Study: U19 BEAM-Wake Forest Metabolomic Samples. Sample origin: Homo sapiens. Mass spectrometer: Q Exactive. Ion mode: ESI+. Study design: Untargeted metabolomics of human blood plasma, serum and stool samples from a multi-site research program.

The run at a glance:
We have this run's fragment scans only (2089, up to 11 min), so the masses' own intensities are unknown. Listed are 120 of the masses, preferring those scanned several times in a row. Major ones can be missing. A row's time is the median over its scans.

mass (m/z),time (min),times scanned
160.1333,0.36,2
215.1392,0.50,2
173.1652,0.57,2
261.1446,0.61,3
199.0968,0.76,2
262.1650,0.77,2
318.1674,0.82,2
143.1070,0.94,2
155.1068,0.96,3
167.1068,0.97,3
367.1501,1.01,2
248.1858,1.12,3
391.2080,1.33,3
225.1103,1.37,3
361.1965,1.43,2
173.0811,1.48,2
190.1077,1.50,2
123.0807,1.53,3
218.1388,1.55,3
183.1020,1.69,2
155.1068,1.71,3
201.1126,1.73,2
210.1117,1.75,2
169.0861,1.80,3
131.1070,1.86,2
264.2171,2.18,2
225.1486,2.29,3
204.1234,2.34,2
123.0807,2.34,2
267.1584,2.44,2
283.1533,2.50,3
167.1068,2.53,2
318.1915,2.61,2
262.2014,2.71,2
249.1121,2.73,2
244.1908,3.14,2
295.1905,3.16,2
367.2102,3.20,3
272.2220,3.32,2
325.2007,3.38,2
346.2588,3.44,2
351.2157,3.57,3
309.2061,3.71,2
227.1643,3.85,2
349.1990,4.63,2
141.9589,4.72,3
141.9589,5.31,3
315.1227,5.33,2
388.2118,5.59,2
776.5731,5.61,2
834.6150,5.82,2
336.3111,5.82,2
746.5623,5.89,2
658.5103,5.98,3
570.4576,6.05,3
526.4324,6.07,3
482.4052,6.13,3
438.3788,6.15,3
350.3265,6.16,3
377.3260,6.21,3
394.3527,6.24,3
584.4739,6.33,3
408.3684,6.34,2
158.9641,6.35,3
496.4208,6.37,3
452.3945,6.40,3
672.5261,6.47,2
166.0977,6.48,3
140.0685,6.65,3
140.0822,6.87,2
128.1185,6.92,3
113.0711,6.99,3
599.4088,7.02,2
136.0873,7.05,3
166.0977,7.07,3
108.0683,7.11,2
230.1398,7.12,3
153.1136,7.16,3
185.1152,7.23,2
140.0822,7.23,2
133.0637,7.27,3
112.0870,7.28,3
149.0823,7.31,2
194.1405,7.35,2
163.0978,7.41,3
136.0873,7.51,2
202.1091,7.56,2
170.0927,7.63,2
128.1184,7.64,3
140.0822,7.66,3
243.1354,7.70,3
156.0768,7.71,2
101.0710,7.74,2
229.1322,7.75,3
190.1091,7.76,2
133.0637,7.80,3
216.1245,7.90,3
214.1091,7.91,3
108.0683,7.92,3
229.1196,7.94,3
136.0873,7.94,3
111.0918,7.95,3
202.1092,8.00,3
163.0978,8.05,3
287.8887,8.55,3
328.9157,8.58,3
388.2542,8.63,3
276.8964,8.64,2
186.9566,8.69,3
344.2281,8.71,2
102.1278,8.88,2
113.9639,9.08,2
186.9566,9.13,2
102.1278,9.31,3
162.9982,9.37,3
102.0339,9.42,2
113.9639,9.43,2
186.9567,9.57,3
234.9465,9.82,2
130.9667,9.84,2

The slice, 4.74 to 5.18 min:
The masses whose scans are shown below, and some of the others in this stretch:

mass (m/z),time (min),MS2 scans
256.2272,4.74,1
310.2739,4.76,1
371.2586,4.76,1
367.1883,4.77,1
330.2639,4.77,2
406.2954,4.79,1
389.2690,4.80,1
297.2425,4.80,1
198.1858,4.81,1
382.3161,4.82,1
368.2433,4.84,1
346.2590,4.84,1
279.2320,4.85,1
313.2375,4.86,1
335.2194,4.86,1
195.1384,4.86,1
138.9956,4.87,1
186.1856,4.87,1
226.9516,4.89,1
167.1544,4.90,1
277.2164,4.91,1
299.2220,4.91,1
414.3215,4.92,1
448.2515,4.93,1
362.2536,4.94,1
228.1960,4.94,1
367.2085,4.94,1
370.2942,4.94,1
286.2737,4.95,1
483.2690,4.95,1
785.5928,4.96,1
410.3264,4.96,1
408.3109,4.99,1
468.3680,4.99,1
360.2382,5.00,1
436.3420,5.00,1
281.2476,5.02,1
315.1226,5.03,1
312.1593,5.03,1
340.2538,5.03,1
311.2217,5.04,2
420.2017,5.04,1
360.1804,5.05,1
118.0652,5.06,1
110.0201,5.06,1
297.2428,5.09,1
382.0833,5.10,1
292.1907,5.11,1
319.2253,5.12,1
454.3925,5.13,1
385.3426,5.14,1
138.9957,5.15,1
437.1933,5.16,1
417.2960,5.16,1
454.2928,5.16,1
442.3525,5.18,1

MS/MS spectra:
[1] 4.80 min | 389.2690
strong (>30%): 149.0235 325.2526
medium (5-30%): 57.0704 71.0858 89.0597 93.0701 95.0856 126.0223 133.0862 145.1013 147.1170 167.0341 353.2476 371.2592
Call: Ion C24H37O4+, likely [M+H]+ of C24H36O4; structure open.
Peak assignments:
- 371.2592 C24H35O3+ (loss of H2O)
- 353.2476 C24H33O2+ (loss of 2 H2O)
- 325.2526 C23H33O+ (loss of CH2O2 + H2O)
- 167.0341 C8H7O4+
- 149.0235 C8H5O3+
- 147.1170 C11H15+
- 145.1013 C11H13+
- 95.0856 C7H11+
- 93.0701 C7H9+
- 71.0858 C5H11+
- 57.0704 C4H9+
Structure candidates for C24H36O4 [M+H]+, most likely first:
- 3,12-Diketocholanic acid, CC(CCC(=O)O)C1CCC2C3CCC4CC(=O)CCC4(C)C3CC(=O)C12C 0.46
- 7,12-Dioxo-5beta-cholan-24-oic acid, CC(CCC(=O)O)C1CCC2C3C(=O)CC4CCCCC4(C)C3CC(=O)C12C 0.04
- something else 0.50

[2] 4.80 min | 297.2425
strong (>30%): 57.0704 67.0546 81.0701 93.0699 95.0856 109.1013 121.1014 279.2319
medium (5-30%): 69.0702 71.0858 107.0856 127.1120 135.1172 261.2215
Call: The ion is C18H33O3+.
Peak assignments:
- 279.2319 C18H31O2+ (loss of H2O)
- 261.2215 C18H29O+ (loss of 2 H2O)
- 135.1172 C10H15+ (loss of C8H18O3)
- 127.1120 C8H15O+ (loss of C10H18O2)
- 121.1014 C9H13+ (loss of C9H20O3)
- 109.1013 C8H13+ (loss of C10H20O3)
- 107.0856 C8H11+ (loss of C10H22O3)
- 95.0856 C7H11+
- 93.0699 C7H9+
- 81.0701 C6H9+
- 71.0858 C5H11+
- 69.0702 C5H9+
- 67.0546 C5H7+
- 57.0704 C4H9+

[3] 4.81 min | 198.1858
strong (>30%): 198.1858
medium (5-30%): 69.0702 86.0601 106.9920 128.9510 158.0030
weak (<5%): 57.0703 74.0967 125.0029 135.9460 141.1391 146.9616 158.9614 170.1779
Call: Tentative composition C12H24NO+. This spectrum alone may not be enough to confirm it.

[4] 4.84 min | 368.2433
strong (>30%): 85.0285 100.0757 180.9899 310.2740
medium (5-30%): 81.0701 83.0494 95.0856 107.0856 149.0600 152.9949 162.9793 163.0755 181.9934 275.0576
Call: Tentative composition C20H34NO5+.
Peak assignments:
- 163.0755 C10H11O2+
- 149.0600 C9H9O2+
- 107.0856 C8H11+
- 95.0856 C7H11+
- 85.0285 C4H5O2+
- 83.0494 C5H7O+
- 81.0701 C6H9+

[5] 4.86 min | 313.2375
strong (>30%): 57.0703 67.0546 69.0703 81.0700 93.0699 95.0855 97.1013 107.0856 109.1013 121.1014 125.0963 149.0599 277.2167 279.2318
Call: Level 3: related to FA 18:2;O, with +O (+15.9949 Da). So [M+H]+ of C18H32O4. Treat the relationship as a lead only.
Peak assignments:
- 277.2167 C18H29O2+ (loss of 2 H2O)
- 125.0963 C8H13O+ (loss of C10H20O3)
- 121.1014 C9H13+ (loss of C9H20O4)
- 109.1013 C8H13+
- 107.0856 C8H11+
- 97.1013 C7H13+
- 95.0855 C7H11+
- 93.0699 C7H9+
- 81.0700 C6H9+
- 69.0703 C5H9+
- 67.0546 C5H7+
- 57.0703 C4H9+

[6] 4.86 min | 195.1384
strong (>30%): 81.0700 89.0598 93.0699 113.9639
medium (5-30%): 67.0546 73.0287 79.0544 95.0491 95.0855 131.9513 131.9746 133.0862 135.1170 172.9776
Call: The ion is C12H19O2+.
Peak assignments:
- 135.1170 C10H15+ (loss of C2H4O2)
- 95.0855 C7H11+ (loss of C5H8O2)
- 95.0491 C6H7O+ (loss of C6H12O)
- 93.0699 C7H9+ (loss of C5H10O2)
- 81.0700 C6H9+ (loss of C6H10O2)
- 79.0544 C6H7+ (loss of C6H12O2)
- 73.0287 C3H5O2+ (loss of C9H14)
- 67.0546 C5H7+ (loss of C7H12O2)

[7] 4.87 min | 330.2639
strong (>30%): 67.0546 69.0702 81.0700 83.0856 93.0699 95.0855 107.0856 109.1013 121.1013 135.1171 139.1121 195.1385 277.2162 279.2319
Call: Comes out with scan 5, and the two masses fit one molecule, C18H32O4, as [M+H]+ there and [M+NH4]+ here. That would make the ion C18H36NO4+.
Peak assignments:
- 277.2162 C18H29O2+ (loss of 2 H2O + NH3)
- 135.1171 C10H15+
- 121.1013 C9H13+
- 109.1013 C8H13+
- 107.0856 C8H11+
- 95.0855 C7H11+
- 93.0699 C7H9+
- 83.0856 C6H11+
- 81.0700 C6H9+
- 69.0702 C5H9+
- 67.0546 C5H7+

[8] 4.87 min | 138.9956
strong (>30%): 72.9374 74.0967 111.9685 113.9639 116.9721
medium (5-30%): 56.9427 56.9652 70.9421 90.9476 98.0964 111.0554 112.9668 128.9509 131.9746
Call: Likely inorganic or metal-containing ion.

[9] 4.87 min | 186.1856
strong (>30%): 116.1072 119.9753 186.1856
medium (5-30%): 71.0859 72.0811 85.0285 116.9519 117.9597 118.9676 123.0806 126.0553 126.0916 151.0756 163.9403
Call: Ion C11H24NO+, likely [M+H]+ of C11H23NO; structure open.

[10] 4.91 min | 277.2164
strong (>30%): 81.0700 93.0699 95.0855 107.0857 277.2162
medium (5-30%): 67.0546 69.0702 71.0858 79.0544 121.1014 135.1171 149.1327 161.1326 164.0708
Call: Appears at about the same time as scan 5, and together they fit one molecule, C18H32O4, as [M+H]+ there and [M+H-2H2O]+ here. The ion is then C18H29O2+.
Peak assignments:
- 277.2162 C18H29O2+ (precursor)
- 161.1326 C12H17+ (loss of C6H12O2)
- 149.1327 C11H17+ (loss of C7H12O2)
- 135.1171 C10H15+ (loss of C8H14O2)
- 121.1014 C9H13+ (loss of C9H16O2)
- 107.0857 C8H11+ (loss of C10H18O2)
- 95.0855 C7H11+ (loss of C11H18O2)
- 93.0699 C7H9+ (loss of C11H20O2)
- 81.0700 C6H9+ (loss of C12H20O2)
- 79.0544 C6H7+ (loss of C12H22O2)
- 71.0858 C5H11+
- 69.0702 C5H9+
- 67.0546 C5H7+

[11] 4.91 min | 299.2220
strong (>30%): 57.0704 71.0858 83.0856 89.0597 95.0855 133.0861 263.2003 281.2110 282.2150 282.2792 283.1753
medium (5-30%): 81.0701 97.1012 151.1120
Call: Ion C17H31O4+, likely [M+H]+ of C17H30O4; structure open.
Peak assignments:
- 281.2110 C17H29O3+ (loss of H2O)
- 263.2003 C17H27O2+ (loss of 2 H2O)
- 151.1120 C10H15O+ (loss of C7H16O3)
- 97.1012 C7H13+
- 95.0855 C7H11+
- 83.0856 C6H11+
- 81.0701 C6H9+
- 71.0858 C5H11+
- 57.0704 C4H9+

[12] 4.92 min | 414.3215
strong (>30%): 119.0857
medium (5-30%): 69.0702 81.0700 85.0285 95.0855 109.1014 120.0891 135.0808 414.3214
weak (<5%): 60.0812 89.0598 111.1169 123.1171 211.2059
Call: The ion is C23H44NO5+.
Peak assignments:
- 414.3214 C23H44NO5+ (precursor)
- 135.0808 C9H11O+
- 123.1171 C9H15+
- 119.0857 C9H11+
- 111.1169 C8H15+
- 109.1014 C8H13+
- 95.0855 C7H11+
- 85.0285 C4H5O2+
- 81.0700 C6H9+
- 69.0702 C5H9+
- 60.0812 C3H10N+

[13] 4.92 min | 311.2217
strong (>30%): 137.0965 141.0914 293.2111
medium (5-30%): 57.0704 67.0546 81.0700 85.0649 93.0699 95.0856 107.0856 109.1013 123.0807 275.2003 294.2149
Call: The ion is C18H31O4+.
Peak assignments:
- 293.2111 C18H29O3+ (loss of H2O)
- 275.2003 C18H27O2+ (loss of 2 H2O)
- 141.0914 C8H13O2+ (loss of C10H18O2)
- 137.0965 C9H13O+ (loss of C9H18O3)
- 123.0807 C8H11O+ (loss of C10H20O3)
- 109.1013 C8H13+
- 107.0856 C8H11+
- 95.0856 C7H11+
- 93.0699 C7H9+
- 85.0649 C5H9O+
- 81.0700 C6H9+
- 67.0546 C5H7+
- 57.0704 C4H9+

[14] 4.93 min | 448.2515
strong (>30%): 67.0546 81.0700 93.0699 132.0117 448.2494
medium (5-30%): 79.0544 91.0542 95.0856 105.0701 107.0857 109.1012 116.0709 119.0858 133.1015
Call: C25H38NO4S+ fits the precursor's mass; [M+H]+ of C25H37NO4S. Structure not assigned.
Peak assignments:
- 448.2494 C25H38NO4S+ (precursor)
- 133.1015 C10H13+
- 132.0117 C4H6NO2S+
- 119.0858 C9H11+
- 116.0709 C5H10NO2+
- 109.1012 C8H13+
- 107.0857 C8H11+
- 105.0701 C8H9+
- 95.0856 C7H11+
- 93.0699 C7H9+
- 91.0542 C7H7+
- 81.0700 C6H9+
- 79.0544 C6H7+
- 67.0546 C5H7+

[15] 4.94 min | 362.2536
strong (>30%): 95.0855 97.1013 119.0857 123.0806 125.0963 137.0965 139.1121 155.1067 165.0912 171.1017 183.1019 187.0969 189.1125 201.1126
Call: The ion is C18H36NO6+. Likely class: Fatty Acyls.
Peak assignments:
- 201.1126 C10H17O4+ (loss of C8H19NO2)
- 189.1125 C9H17O4+ (loss of C9H19NO2)
- 187.0969 C9H15O4+ (loss of C9H21NO2)
- 183.1019 C10H15O3+
- 171.1017 C9H15O3+ (loss of C9H21NO3)
- 165.0912 C10H13O2+
- 155.1067 C9H15O2+
- 139.1121 C9H15O+
- 137.0965 C9H13O+
- 125.0963 C8H13O+
- 123.0806 C8H11O+
- 119.0857 C9H11+
- 97.1013 C7H13+
- 95.0855 C7H11+

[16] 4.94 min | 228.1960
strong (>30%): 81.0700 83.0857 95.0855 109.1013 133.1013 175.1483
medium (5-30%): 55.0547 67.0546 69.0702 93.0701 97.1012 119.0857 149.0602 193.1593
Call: The ion is C13H26NO2+. Likely class: Fatty Acyls.
Peak assignments:
- 193.1593 C13H21O+ (loss of H2O + NH3)
- 175.1483 C13H19+ (loss of 2 H2O + NH3)
- 133.1013 C10H13+
- 119.0857 C9H11+
- 109.1013 C8H13+ (loss of C5H13NO2)
- 97.1012 C7H13+ (loss of C6H13NO2)
- 95.0855 C7H11+ (loss of C6H15NO2)
- 93.0701 C7H9+
- 83.0857 C6H11+ (loss of C7H15NO2)
- 81.0700 C6H9+ (loss of C7H17NO2)
- 69.0702 C5H9+ (loss of C8H17NO2)
- 67.0546 C5H7+ (loss of C8H19NO2)
- 55.0547 C4H7+ (loss of C9H19NO2)

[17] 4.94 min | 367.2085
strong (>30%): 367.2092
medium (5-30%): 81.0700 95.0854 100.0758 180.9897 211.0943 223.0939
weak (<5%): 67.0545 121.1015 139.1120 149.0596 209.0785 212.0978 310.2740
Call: Tentative composition C18H32NaO6+. This scan alone may not settle the call.
Peak assignments:
- 367.2092 C18H32NaO6+ (precursor)
- 223.0939 C10H16NaO4+ (loss of C8H16O2)
- 211.0943 C9H16NaO4+ (loss of C9H16O2)
- 209.0785 C9H14NaO4+ (loss of C9H18O2)
- 149.0596 C9H9O2+
- 139.1120 C9H15O+
- 121.1015 C9H13+
- 95.0854 C7H11+
- 81.0700 C6H9+
- 67.0545 C5H7+

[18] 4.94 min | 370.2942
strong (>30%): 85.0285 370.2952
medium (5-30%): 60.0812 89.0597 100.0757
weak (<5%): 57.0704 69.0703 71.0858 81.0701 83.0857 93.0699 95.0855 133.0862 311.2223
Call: Fragments are those of a acylcarnitine. Mass fits CAR 14:1, C21H39NO4, as [M+H]+.
Peak assignments:
- 370.2952 C21H40NO4+ (precursor)
- 100.0757 C5H10NO+
- 93.0699 C7H9+
- 85.0285 C4H5O2+
- 81.0701 C6H9+
- 60.0812 C3H10N+

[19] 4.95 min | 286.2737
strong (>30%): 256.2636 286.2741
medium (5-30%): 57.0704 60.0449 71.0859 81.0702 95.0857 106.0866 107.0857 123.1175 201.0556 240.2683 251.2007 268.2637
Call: Tentative composition C17H36NO2+.
Peak assignments:
- 286.2741 C17H36NO2+ (precursor)
- 268.2637 C17H34NO+ (loss of H2O)
- 256.2636 C16H34NO+ (loss of CH2O)
- 240.2683 C16H34N+ (loss of CH2O2)
- 123.1175 C9H15+
- 107.0857 C8H11+
- 106.0866 C4H12NO2+ (loss of C13H24)
- 95.0857 C7H11+
- 81.0702 C6H9+
- 71.0859 C5H11+
- 60.0449 C2H6NO+
- 57.0704 C4H9+

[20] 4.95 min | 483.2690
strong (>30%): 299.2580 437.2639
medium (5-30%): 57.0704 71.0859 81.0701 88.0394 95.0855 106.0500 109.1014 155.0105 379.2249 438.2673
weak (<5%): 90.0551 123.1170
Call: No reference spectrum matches. Formula: undetermined. Losses from the precursor: CH2O2 to 437.2639. Fragments with one fitting formula: 109.1014 C8H13+, 106.0500 C3H8NO3+, 95.0855 C7H11+, 88.0394 C3H6NO2+, 81.0701 C6H9+, 71.0859 C5H11+, 57.0704 C4H9+.

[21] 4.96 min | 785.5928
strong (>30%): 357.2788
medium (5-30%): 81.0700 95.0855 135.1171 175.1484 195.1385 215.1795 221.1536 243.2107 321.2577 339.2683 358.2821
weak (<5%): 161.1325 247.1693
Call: The ion is C48H81O8+. Likely class: Steroids and steroid derivatives.
Peak assignments:
- 357.2788 C24H37O2+
- 339.2683 C24H35O+
- 321.2577 C24H33+
- 247.1693 C16H23O2+
- 243.2107 C18H27+
- 221.1536 C14H21O2+
- 215.1795 C16H23+
- 195.1385 C12H19O2+
- 175.1484 C13H19+
- 161.1325 C12H17+
- 135.1171 C10H15+
- 95.0855 C7H11+
- 81.0700 C6H9+

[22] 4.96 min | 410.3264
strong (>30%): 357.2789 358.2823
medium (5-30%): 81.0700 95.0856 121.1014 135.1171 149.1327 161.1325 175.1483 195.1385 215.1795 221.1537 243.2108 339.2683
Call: Level 2: Deoxycholic acid | C24H40O4 | [M+NH4]+ | CC(CCC(=O)O)C1CCC2C3CCC4CC(O)CCC4(C)C3CC(O)C12C The isomer ChenoDeoxyCholic acid (CC(CCC(=O)O)C1CCC2C3C(O)CC4CC(O)CCC4(C)C3CCC12C) fits about as well. Compound class: Steroids and steroid derivatives.
Peak assignments:
- 357.2789 C24H37O2+ (loss of 2 H2O + NH3)
- 339.2683 C24H35O+
- 221.1537 C14H21O2+ (loss of C10H23NO2)
- 215.1795 C16H23+
- 195.1385 C12H19O2+
- 175.1483 C13H19+
- 161.1325 C12H17+
- 149.1327 C11H17+
- 135.1171 C10H15+
- 121.1014 C9H13+
- 95.0856 C7H11+
- 81.0700 C6H9+

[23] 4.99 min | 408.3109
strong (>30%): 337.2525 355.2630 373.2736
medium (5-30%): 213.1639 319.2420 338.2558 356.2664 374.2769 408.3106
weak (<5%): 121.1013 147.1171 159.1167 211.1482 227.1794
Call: [M+NH4]+ of C24H38O4; a weak lead is 7alpha-hydroxy-3-oxo-5beta-cholan-24-oate, CC(CCC(=O)O)C1CCC2C3C(O)CC4CC(=O)CCC4(C)C3CCC12C or something close to it. Likely class: Steroids and steroid derivatives.
Peak assignments:
- 408.3106 C24H42NO4+ (precursor)
- 373.2736 C24H37O3+ (loss of H2O + NH3)
- 355.2630 C24H35O2+ (loss of 2 H2O + NH3)
- 337.2525 C24H33O+
- 319.2420 C24H31+
- 213.1639 C16H21+
- 159.1167 C12H15+
Structure candidates for C24H38O4 [M+NH4]+, most likely first:
- 7alpha-hydroxy-3-oxo-5beta-cholan-24-oate, CC(CCC(=O)O)C1CCC2C3C(O)CC4CC(=O)CCC4(C)C3CCC12C 0.41
- 12alpha-hydroxy-3-oxo-5beta-cholan-24-oate, CC(CCC(=O)O)C1CCC2C3CCC4CC(=O)CCC4(C)C3CC(O)C12C 0.24
- 3beta-Hydroxy-11-oxo-5beta-cholan-24-oic Acid, CC(CCC(=O)O)C1CCC2C3CCC4CC(O)CCC4(C)C3C(=O)CC12C 0.06
- CC(CCC(=O)O)C1CCC2C3CC(=O)C4CC(O)CCC4(C)C3CCC12C 0.05
- something else 0.24

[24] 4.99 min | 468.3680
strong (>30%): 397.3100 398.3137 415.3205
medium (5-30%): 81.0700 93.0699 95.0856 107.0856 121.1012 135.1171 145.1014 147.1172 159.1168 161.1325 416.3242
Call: Likely trihydroxycholestanoic acid, CC(CCCC(C)C1CCC2C3C(O)CC4CC(O)CCC4(C)C3CC(O)C12C)C(=O)O (C27H46O5, [M+NH4]+).
Peak assignments:
- 415.3205 C27H43O3+ (loss of 2 H2O + NH3)
- 397.3100 C27H41O2+
- 161.1325 C12H17+
- 159.1168 C12H15+
- 147.1172 C11H15+
- 145.1014 C11H13+
- 135.1171 C10H15+
- 121.1012 C9H13+
- 107.0856 C8H11+
- 95.0856 C7H11+
- 93.0699 C7H9+
- 81.0700 C6H9+
Structure candidates for C27H46O5 [M+NH4]+, most likely first:
- trihydroxycholestanoic acid, CC(CCCC(C)C1CCC2C3C(O)CC4CC(O)CCC4(C)C3CC(O)C12C)C(=O)O 0.77
- CC(CCCC(C)C1CC(O)C2C3C(O)CC4CC(O)CCC4(C)C3CCC12C)C(=O)O 0.03
- something else 0.20

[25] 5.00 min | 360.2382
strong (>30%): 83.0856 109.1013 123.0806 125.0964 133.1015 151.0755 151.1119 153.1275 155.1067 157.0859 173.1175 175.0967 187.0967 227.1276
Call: The ion is C18H34NO6+.
Peak assignments:
- 227.1276 C12H19O4+ (loss of C6H15NO2)
- 187.0967 C9H15O4+ (loss of C9H19NO2)
- 175.0967 C8H15O4+ (loss of C10H19NO2)
- 173.1175 C9H17O3+ (loss of C9H17NO3)
- 157.0859 C8H13O3+
- 155.1067 C9H15O2+
- 153.1275 C10H17O+
- 151.1119 C10H15O+
- 151.0755 C9H11O2+
- 133.1015 C10H13+
- 125.0964 C8H13O+
- 123.0806 C8H11O+
- 109.1013 C8H13+
- 83.0856 C6H11+

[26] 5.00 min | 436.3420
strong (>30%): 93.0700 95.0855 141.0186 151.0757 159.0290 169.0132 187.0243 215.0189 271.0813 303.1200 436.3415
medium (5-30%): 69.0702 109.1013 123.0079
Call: Tentative composition C26H46NO4+. This scan alone may not settle the call.
Peak assignments:
- 436.3415 C26H46NO4+ (precursor)
- 151.0757 C9H11O2+
- 141.0186 C6H5O4+
- 109.1013 C8H13+
- 95.0855 C7H11+
- 93.0700 C7H9+
- 69.0702 C5H9+
Structure candidates for C26H42O4 [M+NH4]+, most likely first:
- Maxacalcitol, C=C1C(=CC=C2CCCC3(C)C2CCC3C(C)OCCC(C)(C)O)CC(O)CC1O 0.25
- something else 0.75

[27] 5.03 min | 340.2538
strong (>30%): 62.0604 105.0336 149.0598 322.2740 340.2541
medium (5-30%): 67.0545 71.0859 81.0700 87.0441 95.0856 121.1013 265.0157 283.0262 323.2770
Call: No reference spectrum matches. Formula: undetermined. Fragments with one fitting formula: 121.1013 C9H13+, 95.0856 C7H11+, 87.0441 C4H7O2+, 81.0700 C6H9+, 71.0859 C5H11+, 67.0545 C5H7+, 62.0604 C2H8NO+.

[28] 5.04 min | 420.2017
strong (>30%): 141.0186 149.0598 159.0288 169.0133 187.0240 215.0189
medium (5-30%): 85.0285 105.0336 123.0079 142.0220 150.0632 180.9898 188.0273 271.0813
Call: Likely 2-[2-[2-(2-benzoyloxyethoxy)ethoxy]ethoxy]ethyl benzoate, O=C(OCCOCCOCCOCCOC(=O)c1ccccc1)c1ccccc1 (C22H26O7, [M+NH4]+).
Peak assignments:
- 271.0813 C12H15O7+ (loss of C10H15N)
- 215.0189 C8H7O7+
- 187.0240 C7H7O6+
- 169.0133 C7H5O5+
- 159.0288 C6H7O5+
- 149.0598 C9H9O2+
- 141.0186 C6H5O4+
- 105.0336 C7H5O+ benzoyl
- 85.0285 C4H5O2+
Structure candidates for C22H26O7 [M+NH4]+, most likely first:
- 2-[2-[2-(2-benzoyloxyethoxy)ethoxy]ethoxy]ethyl benzoate, O=C(OCCOCCOCCOCCOC(=O)c1ccccc1)c1ccccc1 0.72
- something else 0.28

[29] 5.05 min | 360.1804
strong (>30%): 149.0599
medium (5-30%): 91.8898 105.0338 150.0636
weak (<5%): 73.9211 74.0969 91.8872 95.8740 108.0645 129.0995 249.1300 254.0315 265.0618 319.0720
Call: Tentative composition C20H26NO5+. This scan alone may not settle the call.
Peak assignments:
- 149.0599 C9H9O2+
- 105.0338 C7H5O+

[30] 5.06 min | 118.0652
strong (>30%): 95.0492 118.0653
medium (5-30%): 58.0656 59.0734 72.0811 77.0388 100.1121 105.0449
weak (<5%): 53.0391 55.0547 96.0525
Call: The ion is C8H8N+.

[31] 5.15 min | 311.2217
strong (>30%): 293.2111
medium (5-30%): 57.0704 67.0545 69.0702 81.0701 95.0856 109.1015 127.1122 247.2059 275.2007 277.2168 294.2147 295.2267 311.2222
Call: The ion is C18H31O4+.
Peak assignments:
- 311.2222 C18H31O4+ (precursor)
- 293.2111 C18H29O3+ (loss of H2O)
- 275.2007 C18H27O2+ (loss of 2 H2O)
- 247.2059 C17H27O+ (loss of CH2O2 + H2O)
- 127.1122 C8H15O+ (loss of C10H16O3)
- 109.1015 C8H13+
- 95.0856 C7H11+
- 81.0701 C6H9+
- 69.0702 C5H9+
- 67.0545 C5H7+
- 57.0704 C4H9+

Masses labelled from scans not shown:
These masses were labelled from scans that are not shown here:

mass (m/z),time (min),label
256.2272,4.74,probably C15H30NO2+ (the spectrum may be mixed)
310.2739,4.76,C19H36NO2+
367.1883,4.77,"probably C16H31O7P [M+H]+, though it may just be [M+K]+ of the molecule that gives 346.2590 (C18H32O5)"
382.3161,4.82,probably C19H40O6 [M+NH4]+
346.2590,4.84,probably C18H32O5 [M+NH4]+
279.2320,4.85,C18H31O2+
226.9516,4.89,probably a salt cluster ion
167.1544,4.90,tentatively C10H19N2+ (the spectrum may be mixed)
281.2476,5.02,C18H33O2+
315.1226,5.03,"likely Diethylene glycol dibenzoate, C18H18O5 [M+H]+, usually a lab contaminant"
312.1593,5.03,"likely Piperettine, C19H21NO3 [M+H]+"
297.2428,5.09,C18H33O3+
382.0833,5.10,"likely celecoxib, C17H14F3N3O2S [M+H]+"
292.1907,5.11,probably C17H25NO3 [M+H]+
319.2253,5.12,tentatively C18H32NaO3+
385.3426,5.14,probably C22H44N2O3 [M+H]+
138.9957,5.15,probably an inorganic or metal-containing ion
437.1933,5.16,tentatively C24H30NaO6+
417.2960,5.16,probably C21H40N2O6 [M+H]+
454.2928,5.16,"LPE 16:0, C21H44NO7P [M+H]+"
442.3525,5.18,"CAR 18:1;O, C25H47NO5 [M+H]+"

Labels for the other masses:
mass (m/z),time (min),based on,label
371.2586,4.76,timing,probably [M+H-H2O]+ of the molecule that gives 389.2690 (C24H36O4)
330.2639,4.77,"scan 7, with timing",probably [M+NH4]+ of the molecule that gives 313.2375 (C18H32O4)
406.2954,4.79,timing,probably [M+NH4]+ of the molecule that gives 389.2690 (C24H36O4)
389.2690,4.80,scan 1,probably C24H36O4 [M+H]+
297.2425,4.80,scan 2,C18H33O3+
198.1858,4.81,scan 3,tentatively C12H24NO+
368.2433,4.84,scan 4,tentatively C20H34NO5+
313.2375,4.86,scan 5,probably C18H32O4 [M+H]+
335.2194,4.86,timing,probably [M+Na]+ of the molecule that gives 313.2375 (C18H32O4)
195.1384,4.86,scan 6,C12H19O2+
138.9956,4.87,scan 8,probably an inorganic or metal-containing ion
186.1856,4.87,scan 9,probably C11H23NO [M+H]+
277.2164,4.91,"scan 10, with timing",probably [M+H-2H2O]+ of the molecule that gives 313.2375 (C18H32O4)
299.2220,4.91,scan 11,probably C17H30O4 [M+H]+
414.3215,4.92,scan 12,C23H44NO5+
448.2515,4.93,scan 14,probably C25H37NO4S [M+H]+
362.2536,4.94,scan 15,C18H36NO6+
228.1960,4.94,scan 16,C13H26NO2+
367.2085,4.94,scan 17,tentatively C18H32NaO6+
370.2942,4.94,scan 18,"CAR 14:1, C21H39NO4 [M+H]+"
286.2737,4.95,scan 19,tentatively C17H36NO2+
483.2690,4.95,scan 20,no label
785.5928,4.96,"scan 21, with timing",probably [2M+H]+ of the molecule that gives 410.3264 (putatively Deoxycholic acid or an isomer)
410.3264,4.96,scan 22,"putatively Deoxycholic acid or an isomer, C24H40O4 [M+NH4]+"
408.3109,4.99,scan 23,"tentatively 7alpha-hydroxy-3-oxo-5beta-cholan-24-oate or an isomer, C24H38O4 [M+NH4]+"
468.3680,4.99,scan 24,"likely trihydroxycholestanoic acid, C27H46O5 [M+NH4]+"
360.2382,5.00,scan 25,C18H34NO6+
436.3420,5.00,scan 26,tentatively C26H46NO4+
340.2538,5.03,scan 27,no label
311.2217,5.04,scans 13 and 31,C18H31O4+
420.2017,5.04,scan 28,"likely 2-[2-[2-(2-benzoyloxyethoxy)ethoxy]ethoxy]ethyl benzoate, C22H26O7 [M+NH4]+, usually a lab contaminant"
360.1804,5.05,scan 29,tentatively C20H26NO5+
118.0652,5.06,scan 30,probably C8H8N+
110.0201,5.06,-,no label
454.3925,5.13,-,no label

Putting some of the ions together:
- At 4.80 min, 3 masses probably come from one molecule, C24H36O4: 389.2690 [M+H]+, 406.2954 [M+NH4]+ and 371.2586 [M+H-H2O]+.
- At 4.86 min, 4 masses probably come from one molecule, C18H32O4: 313.2375 [M+H]+, 335.2194 [M+Na]+, 330.2639 [M+NH4]+ and 277.2164 [M+H-2H2O]+.
- At 4.96 min, 2 masses probably come from one molecule, putatively Deoxycholic acid or an isomer (C24H40O4): 410.3264 [M+NH4]+ and 785.5928 [2M+H]+.